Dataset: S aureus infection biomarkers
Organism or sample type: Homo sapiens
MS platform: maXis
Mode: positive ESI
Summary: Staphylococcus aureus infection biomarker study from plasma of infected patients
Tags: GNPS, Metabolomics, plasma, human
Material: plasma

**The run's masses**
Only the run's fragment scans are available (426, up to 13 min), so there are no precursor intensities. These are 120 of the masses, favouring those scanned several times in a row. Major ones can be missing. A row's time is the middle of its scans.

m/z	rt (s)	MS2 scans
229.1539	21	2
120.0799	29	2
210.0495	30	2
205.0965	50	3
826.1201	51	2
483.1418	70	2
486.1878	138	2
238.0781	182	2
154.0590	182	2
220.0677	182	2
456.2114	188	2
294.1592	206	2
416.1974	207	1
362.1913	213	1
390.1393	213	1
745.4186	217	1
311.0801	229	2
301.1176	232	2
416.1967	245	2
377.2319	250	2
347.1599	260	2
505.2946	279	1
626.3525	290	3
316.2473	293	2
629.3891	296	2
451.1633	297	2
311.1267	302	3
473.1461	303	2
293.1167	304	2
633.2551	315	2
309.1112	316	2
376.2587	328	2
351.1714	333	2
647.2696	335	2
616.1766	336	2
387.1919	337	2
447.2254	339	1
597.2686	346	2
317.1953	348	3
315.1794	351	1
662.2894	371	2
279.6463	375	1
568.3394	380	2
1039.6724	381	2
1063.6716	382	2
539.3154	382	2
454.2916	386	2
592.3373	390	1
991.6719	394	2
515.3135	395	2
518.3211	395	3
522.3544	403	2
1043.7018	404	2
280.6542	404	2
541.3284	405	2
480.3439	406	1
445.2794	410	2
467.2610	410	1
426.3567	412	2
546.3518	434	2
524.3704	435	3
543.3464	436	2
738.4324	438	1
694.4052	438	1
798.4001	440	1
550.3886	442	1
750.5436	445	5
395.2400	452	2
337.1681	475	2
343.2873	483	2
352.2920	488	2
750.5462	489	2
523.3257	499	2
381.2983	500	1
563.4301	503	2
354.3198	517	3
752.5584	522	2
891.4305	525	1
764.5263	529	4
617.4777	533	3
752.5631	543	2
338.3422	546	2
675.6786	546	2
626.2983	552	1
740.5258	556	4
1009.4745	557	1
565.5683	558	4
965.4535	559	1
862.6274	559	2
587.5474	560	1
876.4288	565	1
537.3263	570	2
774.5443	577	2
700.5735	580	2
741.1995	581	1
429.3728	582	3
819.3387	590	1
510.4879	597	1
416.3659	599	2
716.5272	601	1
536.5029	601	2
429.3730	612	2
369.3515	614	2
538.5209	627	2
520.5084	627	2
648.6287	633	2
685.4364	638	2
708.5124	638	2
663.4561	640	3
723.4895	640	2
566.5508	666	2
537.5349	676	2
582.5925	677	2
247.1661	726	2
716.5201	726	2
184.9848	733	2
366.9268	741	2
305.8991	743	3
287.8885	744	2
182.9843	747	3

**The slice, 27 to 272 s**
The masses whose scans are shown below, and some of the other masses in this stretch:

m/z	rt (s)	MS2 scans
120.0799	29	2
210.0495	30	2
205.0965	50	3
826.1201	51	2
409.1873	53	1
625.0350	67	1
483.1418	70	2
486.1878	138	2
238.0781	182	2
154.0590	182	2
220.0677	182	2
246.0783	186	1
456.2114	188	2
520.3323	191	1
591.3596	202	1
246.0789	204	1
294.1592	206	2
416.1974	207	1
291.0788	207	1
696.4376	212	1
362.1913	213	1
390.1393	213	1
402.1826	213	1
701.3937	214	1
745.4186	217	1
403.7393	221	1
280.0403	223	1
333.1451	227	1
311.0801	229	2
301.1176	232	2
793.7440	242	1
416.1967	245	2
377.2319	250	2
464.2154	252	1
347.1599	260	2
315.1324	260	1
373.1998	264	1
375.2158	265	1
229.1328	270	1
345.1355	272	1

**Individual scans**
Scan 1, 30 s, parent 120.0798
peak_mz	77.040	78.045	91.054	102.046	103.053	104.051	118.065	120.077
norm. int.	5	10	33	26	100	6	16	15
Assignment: The ion is C8H10N+. Confidence 1.00.
Peak assignments: 103.053 = C8H7+ | 91.054 = C7H7+

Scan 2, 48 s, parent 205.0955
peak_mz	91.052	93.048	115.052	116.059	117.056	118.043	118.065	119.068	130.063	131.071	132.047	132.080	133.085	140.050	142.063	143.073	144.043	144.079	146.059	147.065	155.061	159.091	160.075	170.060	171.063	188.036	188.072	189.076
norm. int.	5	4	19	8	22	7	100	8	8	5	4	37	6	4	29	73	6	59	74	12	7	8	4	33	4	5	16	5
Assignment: Neutral formula C11H12N2O2 ([M+H]+); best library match Tryptophan, SMILES NC(Cc1c[nH]c2ccccc12)C(=O)O. (Organoheterocyclic compounds > Indoles and derivatives).
Peak assignments: 170.060 = C11H8NO+ | 159.091 = C10H11N2+ tryptophan immonium | 146.059 = C9H8NO+ | 144.079 = C10H10N+ | 142.063 = C10H8N+ | 132.080 = C9H10N+ from *Cc1c[nH]c2ccccc12 | 118.065 = C8H8N+ from *c1c[nH]c2ccccc12 | 91.052 = C7H7+

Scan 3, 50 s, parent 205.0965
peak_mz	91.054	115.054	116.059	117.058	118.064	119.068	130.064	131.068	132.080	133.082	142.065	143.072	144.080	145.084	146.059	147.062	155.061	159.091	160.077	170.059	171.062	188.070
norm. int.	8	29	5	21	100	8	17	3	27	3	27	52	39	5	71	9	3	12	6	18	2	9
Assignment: C11H12N2O2, seen as [M+H]+. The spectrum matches Tryptophan, c12ccccc1[nH]cc2CC(N)C(=O)O (MSI level 2). Class: Organoheterocyclic compounds > Indoles and derivatives.
Peak assignments: 188.070 = C11H10NO2+ | 170.059 = C11H8NO+ | 159.091 = C10H11N2+ tryptophan immonium | 146.059 = C9H8NO+ | 144.080 = C10H10N+ | 142.065 = C10H8N+ | 132.080 = C9H10N+ from *Cc1c[nH]c2ccccc12 | 130.064 = C9H8N+ indolylmethyl (quinolinium) | 118.064 = C8H8N+ from *c1c[nH]c2ccccc12 | 115.054 = C9H7+ | 91.054 = C7H7+

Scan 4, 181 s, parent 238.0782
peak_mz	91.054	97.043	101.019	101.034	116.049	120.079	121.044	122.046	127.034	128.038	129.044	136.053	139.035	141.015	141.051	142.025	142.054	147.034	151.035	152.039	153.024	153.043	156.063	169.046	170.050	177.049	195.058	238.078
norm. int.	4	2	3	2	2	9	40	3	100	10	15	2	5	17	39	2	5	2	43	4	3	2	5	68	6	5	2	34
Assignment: Ion C11H10F2N3O+, likely [M+H]+ of C11H9F2N3O; structure open. Confidence 0.99. Class: Benzene and substituted derivatives.
Candidates for C11H9F2N3O [M+H]+, with the chance of each: Fc1ccc(C2(Cn3cncn3)CO2)c(F)c1 (38%) | not listed (62%)
Peak assignments: 238.078 = C11H10F2N3O+ (precursor) | 169.046 = C9H7F2O+ | 151.035 = C9H5F2+ | 141.051 = C8H7F2+ | 139.035 = C8H5F2+ | 127.034 = C7H5F2+ | 120.079 = C8H10N+

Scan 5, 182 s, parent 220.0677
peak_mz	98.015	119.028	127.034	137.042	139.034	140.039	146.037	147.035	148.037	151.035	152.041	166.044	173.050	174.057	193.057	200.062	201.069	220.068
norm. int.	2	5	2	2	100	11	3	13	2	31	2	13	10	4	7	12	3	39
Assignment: The ion is C11H8F2N3+. Confidence 0.92.
Peak assignments: 220.068 = C11H8F2N3+ (precursor) | 200.062 = C11H7FN3+ | 193.057 = C10H7F2N2+ | 173.050 = C10H6FN2+ | 151.035 = C9H5F2+ | 147.035 = C8H4FN2+ | 139.034 = C8H5F2+ | 119.028 = C8H4F+

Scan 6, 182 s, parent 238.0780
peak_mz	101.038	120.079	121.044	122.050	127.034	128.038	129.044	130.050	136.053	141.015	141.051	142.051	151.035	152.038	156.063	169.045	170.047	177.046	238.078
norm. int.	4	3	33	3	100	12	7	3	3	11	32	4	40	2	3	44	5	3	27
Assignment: Ion C11H10F2N3O+, likely [M+H]+ of C11H9F2N3O; structure open. Confidence 0.99. Class: Benzene and substituted derivatives.
Candidates for C11H9F2N3O [M+H]+, with the chance of each: Fc1ccc(C2(Cn3cncn3)CO2)c(F)c1 (38%) | not listed (62%)
Peak assignments: 238.078 = C11H10F2N3O+ (precursor) | 169.045 = C9H7F2O+ | 151.035 = C9H5F2+ | 141.051 = C8H7F2+ | 141.015 = C7H3F2O+ | 127.034 = C7H5F2+

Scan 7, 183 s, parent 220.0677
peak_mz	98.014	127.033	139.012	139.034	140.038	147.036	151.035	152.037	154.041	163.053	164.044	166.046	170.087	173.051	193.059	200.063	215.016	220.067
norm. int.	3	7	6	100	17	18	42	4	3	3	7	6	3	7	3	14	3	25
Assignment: The ion is C11H8F2N3+. Confidence 0.92.
Peak assignments: 220.067 = C11H8F2N3+ (precursor) | 173.051 = C10H6FN2+ | 166.046 = C9H6F2N+ | 151.035 = C9H5F2+ | 147.036 = C8H4FN2+ | 139.034 = C8H5F2+

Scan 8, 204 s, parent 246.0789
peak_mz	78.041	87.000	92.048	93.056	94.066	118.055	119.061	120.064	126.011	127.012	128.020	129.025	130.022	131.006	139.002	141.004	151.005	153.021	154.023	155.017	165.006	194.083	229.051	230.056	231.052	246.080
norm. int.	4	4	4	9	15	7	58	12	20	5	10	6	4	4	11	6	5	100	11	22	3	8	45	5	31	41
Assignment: Ion C13H13ClN3+, likely [M+H]+ of C13H12ClN3; structure open. Confidence 0.86. Class: Benzene and substituted derivatives.
Candidates for C13H12ClN3 [M+H]+, with the chance of each: N=C(c1ccc(N)cc1)c1cc(Cl)ccc1N (in silico) (7%) | 2-(2-chlorophenyl)-1-phenylguanidine, NC(=Nc1ccccc1Cl)Nc1ccccc1 (4%) | not listed (89%)
Peak assignments: 246.080 = C13H13ClN3+ (precursor) | 229.051 = C13H10ClN2+ | 153.021 = C7H6ClN2+ | 151.005 = C7H4ClN2+ | 126.011 = C6H5ClN+

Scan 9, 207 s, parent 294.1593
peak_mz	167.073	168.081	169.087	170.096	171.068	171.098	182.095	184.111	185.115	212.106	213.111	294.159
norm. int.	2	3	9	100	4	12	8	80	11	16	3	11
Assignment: [M+H]+, C18H19N3O, Cc1nccn1CC1CCc2c(c3ccccc3n2C)C1=O, ondansetron [level 2]. (Indoles and derivatives).
Peak assignments: 294.159 = C18H20N3O+ (precursor) | 212.106 = C14H14NO+ from *CC1CCc2c(c3ccccc3n2C)C1=O | 184.111 = C13H14N+ | 182.095 = C13H12N+ | 170.096 = C12H12N+ | 168.081 = C12H10N+

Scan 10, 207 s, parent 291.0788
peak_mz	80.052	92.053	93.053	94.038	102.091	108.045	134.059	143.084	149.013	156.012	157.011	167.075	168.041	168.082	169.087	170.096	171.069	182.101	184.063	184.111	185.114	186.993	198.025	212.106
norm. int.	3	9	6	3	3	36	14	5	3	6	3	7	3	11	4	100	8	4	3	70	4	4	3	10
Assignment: Candidate ion formulas, none certain: C14H15N2O3S+ 0.77. Top candidate: [M+H]+ of C14H14N2O3S. If C14H15N2O3S+: assigned product ions: 212.106 C14H14NO+, 184.111 C13H14N+, 170.096 C12H12N+, 168.082 C12H10N+, 156.012 C6H6NO2S+, 143.084 C11H11+, 134.059 C8H8NO+, 108.045 C6H6NO+, 93.053 C3H9O3+. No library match.

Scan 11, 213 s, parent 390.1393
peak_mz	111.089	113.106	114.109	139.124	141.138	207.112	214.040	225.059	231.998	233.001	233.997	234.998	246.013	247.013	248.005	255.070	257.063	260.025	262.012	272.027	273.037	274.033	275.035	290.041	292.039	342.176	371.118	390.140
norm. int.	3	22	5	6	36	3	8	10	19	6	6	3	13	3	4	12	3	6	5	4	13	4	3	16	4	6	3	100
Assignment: Ion C20H25ClN3OS+, likely [M+H]+ of C20H24ClN3OS; structure open. Confidence 0.81. Class: Benzothiazines.
Candidates for C20H24ClN3OS [M+H]+, with the chance of each: CN1CCN(CCCN2c3ccccc3[S+]([O-])c3ccc(Cl)cc32)CC1 (13%) | 7-hydroxyprochlorperazine, CN1CCN(CCCN2c3ccc(O)cc3Sc3ccc(Cl)cc32)CC1 (10%) | CN1CCN(CCCN2c3cc(Cl)ccc3Sc3c(O)cccc32)CC1 (in silico) (4%) | not listed (73%)
Peak assignments: 390.140 = C20H25ClN3OS+ (precursor) | 290.041 = C15H13ClNOS+ | 272.027 = C15H11ClNS+ | 246.013 = C13H9ClNS+ | 231.998 = C12H7ClNS+ | 141.138 = C8H17N2+ | 113.106 = C6H13N2+

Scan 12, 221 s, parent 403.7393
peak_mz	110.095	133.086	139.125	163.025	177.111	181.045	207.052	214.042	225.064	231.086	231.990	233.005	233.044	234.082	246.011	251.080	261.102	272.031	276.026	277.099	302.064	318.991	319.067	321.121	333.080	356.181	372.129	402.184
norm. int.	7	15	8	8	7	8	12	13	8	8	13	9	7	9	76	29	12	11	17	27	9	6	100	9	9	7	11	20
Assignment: No confident formula. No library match.

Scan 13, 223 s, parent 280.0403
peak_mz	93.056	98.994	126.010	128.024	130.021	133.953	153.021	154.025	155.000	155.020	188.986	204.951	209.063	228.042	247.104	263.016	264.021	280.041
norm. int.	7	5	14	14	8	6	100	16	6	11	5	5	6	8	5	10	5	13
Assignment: Ion C13H12Cl2N3+, likely [M+H]+ of C13H11Cl2N3; structure open. Confidence 0.76.
Candidates for C13H11Cl2N3 [M+H]+, with the chance of each: 1,2-bis(4-chlorophenyl)guanidine, NC(=Nc1ccc(Cl)cc1)Nc1ccc(Cl)cc1 (8%) | 1-(3-chlorophenyl)-2-(4-chlorophenyl)guanidine, NC(=Nc1ccc(Cl)cc1)Nc1cccc(Cl)c1 (4%) | not listed (88%)
Peak assignments: 280.041 = C13H12Cl2N3+ (precursor) | 153.021 = C7H6ClN2+ | 126.010 = C6H5ClN+

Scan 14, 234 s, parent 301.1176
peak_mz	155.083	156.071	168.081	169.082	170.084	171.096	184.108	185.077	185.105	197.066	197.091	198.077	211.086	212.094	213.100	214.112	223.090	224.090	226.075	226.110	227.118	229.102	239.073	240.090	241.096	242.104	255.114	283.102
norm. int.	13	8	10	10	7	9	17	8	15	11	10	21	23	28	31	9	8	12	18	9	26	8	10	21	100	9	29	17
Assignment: Ion C16H17N2O4+, likely [M+H]+ of C16H16N2O4; structure open. Confidence 0.91.
Peak assignments: 255.114 = C15H15N2O2+ | 241.096 = C14H13N2O2+ | 227.118 = C14H15N2O+ | 224.090 = C11H14NO4+ | 213.100 = C13H13N2O+ | 211.086 = C13H11N2O+ | 197.091 = C9H13N2O3+ | 185.105 = C12H13N2+ | 168.081 = C12H10N+

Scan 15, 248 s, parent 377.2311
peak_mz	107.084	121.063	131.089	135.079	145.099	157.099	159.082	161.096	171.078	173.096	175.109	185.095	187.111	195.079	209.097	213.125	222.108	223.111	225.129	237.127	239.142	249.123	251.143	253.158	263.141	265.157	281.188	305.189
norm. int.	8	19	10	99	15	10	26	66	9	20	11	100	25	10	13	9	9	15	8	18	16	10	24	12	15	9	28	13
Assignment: Ion C22H33O5+, likely [M+H]+ of C22H32O5; structure open. Confidence 0.94. Class: Steroids and steroid derivatives.
Candidates for C22H32O5 [M+H]+, with the chance of each: CC1CC2C(C(O)CC3(C)C2CCC3(O)C(O)CO)C2(C)C=CC(=O)C=C12 (47%) | CC1CC2C(C)CCC(O)(C(=O)CO)CCC(O)C2C2(C)C=CC(=O)C=C12 (7%) | not listed (46%)
Peak assignments: 305.189 = C22H25O+ | 281.188 = C20H25O+ | 265.157 = C19H21O+ | 263.141 = C19H19O+ | 213.125 = C15H17O+ | 195.079 = C14H11O+ | 187.111 = C13H15O+ | 185.095 = C13H13O+ | 173.096 = C12H13O+ | 161.096 = C11H13O+ | 157.099 = C12H13+ | 145.099 = C11H13+ | 135.079 = C9H11O+ | 121.063 = C8H9O+ | 107.084 = C8H11+

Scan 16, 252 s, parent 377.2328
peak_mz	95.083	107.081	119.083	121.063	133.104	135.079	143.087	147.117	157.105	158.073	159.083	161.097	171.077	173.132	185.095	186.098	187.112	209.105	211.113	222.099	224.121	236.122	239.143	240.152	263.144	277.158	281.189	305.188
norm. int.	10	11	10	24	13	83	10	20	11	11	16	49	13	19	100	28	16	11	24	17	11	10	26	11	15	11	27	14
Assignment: Ion C22H33O5+, likely [M+H]+ of C22H32O5; structure open. Confidence 0.92. Class: Steroids and steroid derivatives.
Candidates for C22H32O5 [M+H]+, with the chance of each: CC1CC2C(C(O)CC3(C)C2CCC3(O)C(O)CO)C2(C)C=CC(=O)C=C12 (47%) | CC1CC2C(C)CCC(O)(C(=O)CO)CCC(O)C2C2(C)C=CC(=O)C=C12 (7%) | not listed (46%)
Peak assignments: 305.188 = C22H25O+ | 281.189 = C20H25O+ | 277.158 = C20H21O+ | 263.144 = C19H19O+ | 187.112 = C13H15O+ | 185.095 = C13H13O+ | 173.132 = C13H17+ | 161.097 = C11H13O+ | 147.117 = C11H15+ | 143.087 = C11H11+ | 135.079 = C9H11O+ | 121.063 = C8H9O+

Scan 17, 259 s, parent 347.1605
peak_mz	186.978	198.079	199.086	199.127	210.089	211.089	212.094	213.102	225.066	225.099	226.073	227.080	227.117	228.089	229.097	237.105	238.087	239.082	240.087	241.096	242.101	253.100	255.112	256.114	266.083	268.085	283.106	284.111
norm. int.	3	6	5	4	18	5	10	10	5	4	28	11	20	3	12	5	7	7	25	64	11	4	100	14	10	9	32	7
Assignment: Ion C18H23N2O5+, likely [M+H]+ of C18H22N2O5; structure open. Confidence 0.93.
Peak assignments: 283.106 = C16H15N2O3+ | 266.083 = C16H12NO3+ | 255.112 = C15H15N2O2+ | 241.096 = C14H13N2O2+ | 240.087 = C11H14NO5+ | 238.087 = C15H12NO2+ | 229.097 = C13H13N2O2+ | 227.117 = C14H15N2O+ | 227.080 = C13H11N2O2+ | 213.102 = C13H13N2O+ | 210.089 = C14H12NO+ | 199.086 = C12H11N2O+

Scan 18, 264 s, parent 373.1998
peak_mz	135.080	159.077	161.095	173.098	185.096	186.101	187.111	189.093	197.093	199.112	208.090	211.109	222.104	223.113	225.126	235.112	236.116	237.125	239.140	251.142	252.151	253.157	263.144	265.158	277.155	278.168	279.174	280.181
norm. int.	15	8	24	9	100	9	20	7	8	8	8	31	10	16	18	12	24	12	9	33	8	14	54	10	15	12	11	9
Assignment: The ion is C22H29O5+. Confidence 0.98. Class: Steroids and steroid derivatives.
Candidates, with the chance of each: CC1CC2C(C(O)CC3(C)C2CCC3(O)C(=O)C=O)C2(C)C=CC(=O)C=C12 as [M+H]+ (19%) | CC1(O)CC2C(C(O)CC3(C)C2CCC3(O)C(=O)CO)C2(C)C=CC(=O)C=C12 as [M+H-H2O]+ (15%) | CC1CC2C(C(O)CC3(C)C2CCC3(O)C(=O)C(O)O)C2(C)C=CC(=O)C=C12 as [M+H-H2O]+ (10%) | not listed (56%)
Peak assignments: 279.174 = C20H23O+ | 277.155 = C20H21O+ | 265.158 = C19H21O+ | 263.144 = C19H19O+ | 253.157 = C18H21O+ | 251.142 = C18H19O+ | 237.125 = C17H17O+ | 225.126 = C16H17O+ | 223.113 = C16H15O+ | 199.112 = C14H15O+ | 187.111 = C13H15O+ | 185.096 = C13H13O+ | 161.095 = C11H13O+ | 135.080 = C9H11O+

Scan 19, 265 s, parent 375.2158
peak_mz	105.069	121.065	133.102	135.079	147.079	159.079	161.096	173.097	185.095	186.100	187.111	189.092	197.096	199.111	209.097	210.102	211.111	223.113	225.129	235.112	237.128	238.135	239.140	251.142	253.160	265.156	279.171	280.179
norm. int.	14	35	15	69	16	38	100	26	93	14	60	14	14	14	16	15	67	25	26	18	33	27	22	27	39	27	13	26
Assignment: Ion C22H31O5+, likely [M+H]+ of C22H30O5; structure open. Confidence 0.98. Class: Steroids and steroid derivatives.
Candidates for C22H30O5 [M+H]+, with the chance of each: methylprednisolone, CC1CC2C(C(O)CC3(C)C2CCC3(O)C(=O)CO)C2(C)C=CC(=O)C=C12 (45%) | C=C1CC2(C)C(=CC1=O)CCC1C2C(O)CC2(C)C1CCC2(O)C(=O)CO (10%) | CC1=CC(=O)C=C2CCC3C(C(O)CC4(C)C3CCC4(O)C(=O)CO)C12C (7%) | CC1CC2=CC(=O)C=CC2(C)C2C(O)CC3(C)C(CCC3(O)C(=O)CO)C12 (4%) | CC1=C2CCC3C(C(O)CC4(C)C3CCC4(O)C(=O)CO)C2(C)C=CC1=O (3%) | not listed (31%)
Peak assignments: 279.171 = C20H23O+ | 265.156 = C19H21O+ | 253.160 = C18H21O+ | 239.140 = C17H19O+ | 225.129 = C16H17O+ | 211.111 = C15H15O+ | 199.111 = C14H15O+ | 197.096 = C14H13O+ | 187.111 = C13H15O+ | 185.095 = C13H13O+ | 173.097 = C12H13O+ | 161.096 = C11H13O+ | 159.079 = C11H11O+ | 147.079 = C10H11O+ | 135.079 = C9H11O+ | 133.102 = C10H13+ | 121.065 = C8H9O+ | 105.069 = C8H9+

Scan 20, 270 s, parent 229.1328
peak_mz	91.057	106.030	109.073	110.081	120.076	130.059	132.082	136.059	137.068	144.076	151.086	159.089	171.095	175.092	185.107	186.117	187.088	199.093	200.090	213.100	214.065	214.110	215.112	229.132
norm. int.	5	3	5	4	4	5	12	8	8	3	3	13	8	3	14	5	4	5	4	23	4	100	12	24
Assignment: Ion formula probably C14H17N2O+. This spectrum alone may not be enough to confirm it. Confidence 0.55.
Candidates for C14H16N2O [M+H]+, with the chance of each: Aureusimine B, CC(C)c1ncc(Cc2ccccc2)[nH]c1=O (31%) | not listed (69%)
Peak assignments: 229.132 = C14H17N2O+ (precursor) | 213.100 = C13H13N2O+ | 185.107 = C12H13N2+ | 132.082 = C9H10N+

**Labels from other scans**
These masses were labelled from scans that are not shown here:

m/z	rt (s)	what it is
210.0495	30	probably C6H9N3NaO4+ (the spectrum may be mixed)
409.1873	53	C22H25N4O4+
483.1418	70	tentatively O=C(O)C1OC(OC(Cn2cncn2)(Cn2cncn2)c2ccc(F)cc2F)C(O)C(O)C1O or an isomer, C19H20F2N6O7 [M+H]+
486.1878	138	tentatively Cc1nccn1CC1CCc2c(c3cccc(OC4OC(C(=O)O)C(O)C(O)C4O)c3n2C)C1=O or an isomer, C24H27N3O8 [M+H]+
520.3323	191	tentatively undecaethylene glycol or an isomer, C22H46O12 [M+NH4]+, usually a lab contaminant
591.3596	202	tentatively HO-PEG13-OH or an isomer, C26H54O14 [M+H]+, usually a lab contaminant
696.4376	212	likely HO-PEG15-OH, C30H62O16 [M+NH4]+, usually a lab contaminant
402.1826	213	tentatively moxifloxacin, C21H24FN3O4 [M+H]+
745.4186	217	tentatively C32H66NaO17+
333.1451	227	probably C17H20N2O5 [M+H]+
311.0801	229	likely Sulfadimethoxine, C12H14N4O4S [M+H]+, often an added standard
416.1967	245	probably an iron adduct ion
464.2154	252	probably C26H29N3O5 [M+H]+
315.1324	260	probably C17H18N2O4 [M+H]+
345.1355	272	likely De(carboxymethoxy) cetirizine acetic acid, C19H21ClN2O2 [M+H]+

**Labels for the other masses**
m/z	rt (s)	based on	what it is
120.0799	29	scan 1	C8H10N+
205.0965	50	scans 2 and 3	putatively Tryptophan, C11H12N2O2 [M+H]+
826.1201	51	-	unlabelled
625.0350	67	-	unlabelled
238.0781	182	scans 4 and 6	probably C11H9F2N3O [M+H]+
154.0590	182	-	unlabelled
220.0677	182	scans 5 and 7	C11H8F2N3+
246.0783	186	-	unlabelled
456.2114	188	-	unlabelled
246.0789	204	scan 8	probably C13H12ClN3 [M+H]+
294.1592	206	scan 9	putatively ondansetron, C18H19N3O [M+H]+
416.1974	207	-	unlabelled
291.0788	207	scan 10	unlabelled
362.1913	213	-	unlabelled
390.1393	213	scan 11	probably C20H24ClN3OS [M+H]+
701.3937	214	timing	probably [M+Na]+ of the molecule that gives 696.4376 (likely HO-PEG15-OH), usually a lab contaminant
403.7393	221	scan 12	unlabelled
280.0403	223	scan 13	probably C13H11Cl2N3 [M+H]+
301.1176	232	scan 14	probably C16H16N2O4 [M+H]+
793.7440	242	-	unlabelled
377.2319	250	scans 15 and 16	probably C22H32O5 [M+H]+
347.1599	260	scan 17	probably C18H22N2O5 [M+H]+
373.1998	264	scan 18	C22H29O5+
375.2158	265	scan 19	probably C22H30O5 [M+H]+
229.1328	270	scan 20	tentatively C14H17N2O+

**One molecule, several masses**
- At 212 s, 2 masses probably come from one molecule, likely HO-PEG15-OH (C30H62O16), usually a lab contaminant: 696.4376 [M+NH4]+ and 701.3937 [M+Na]+.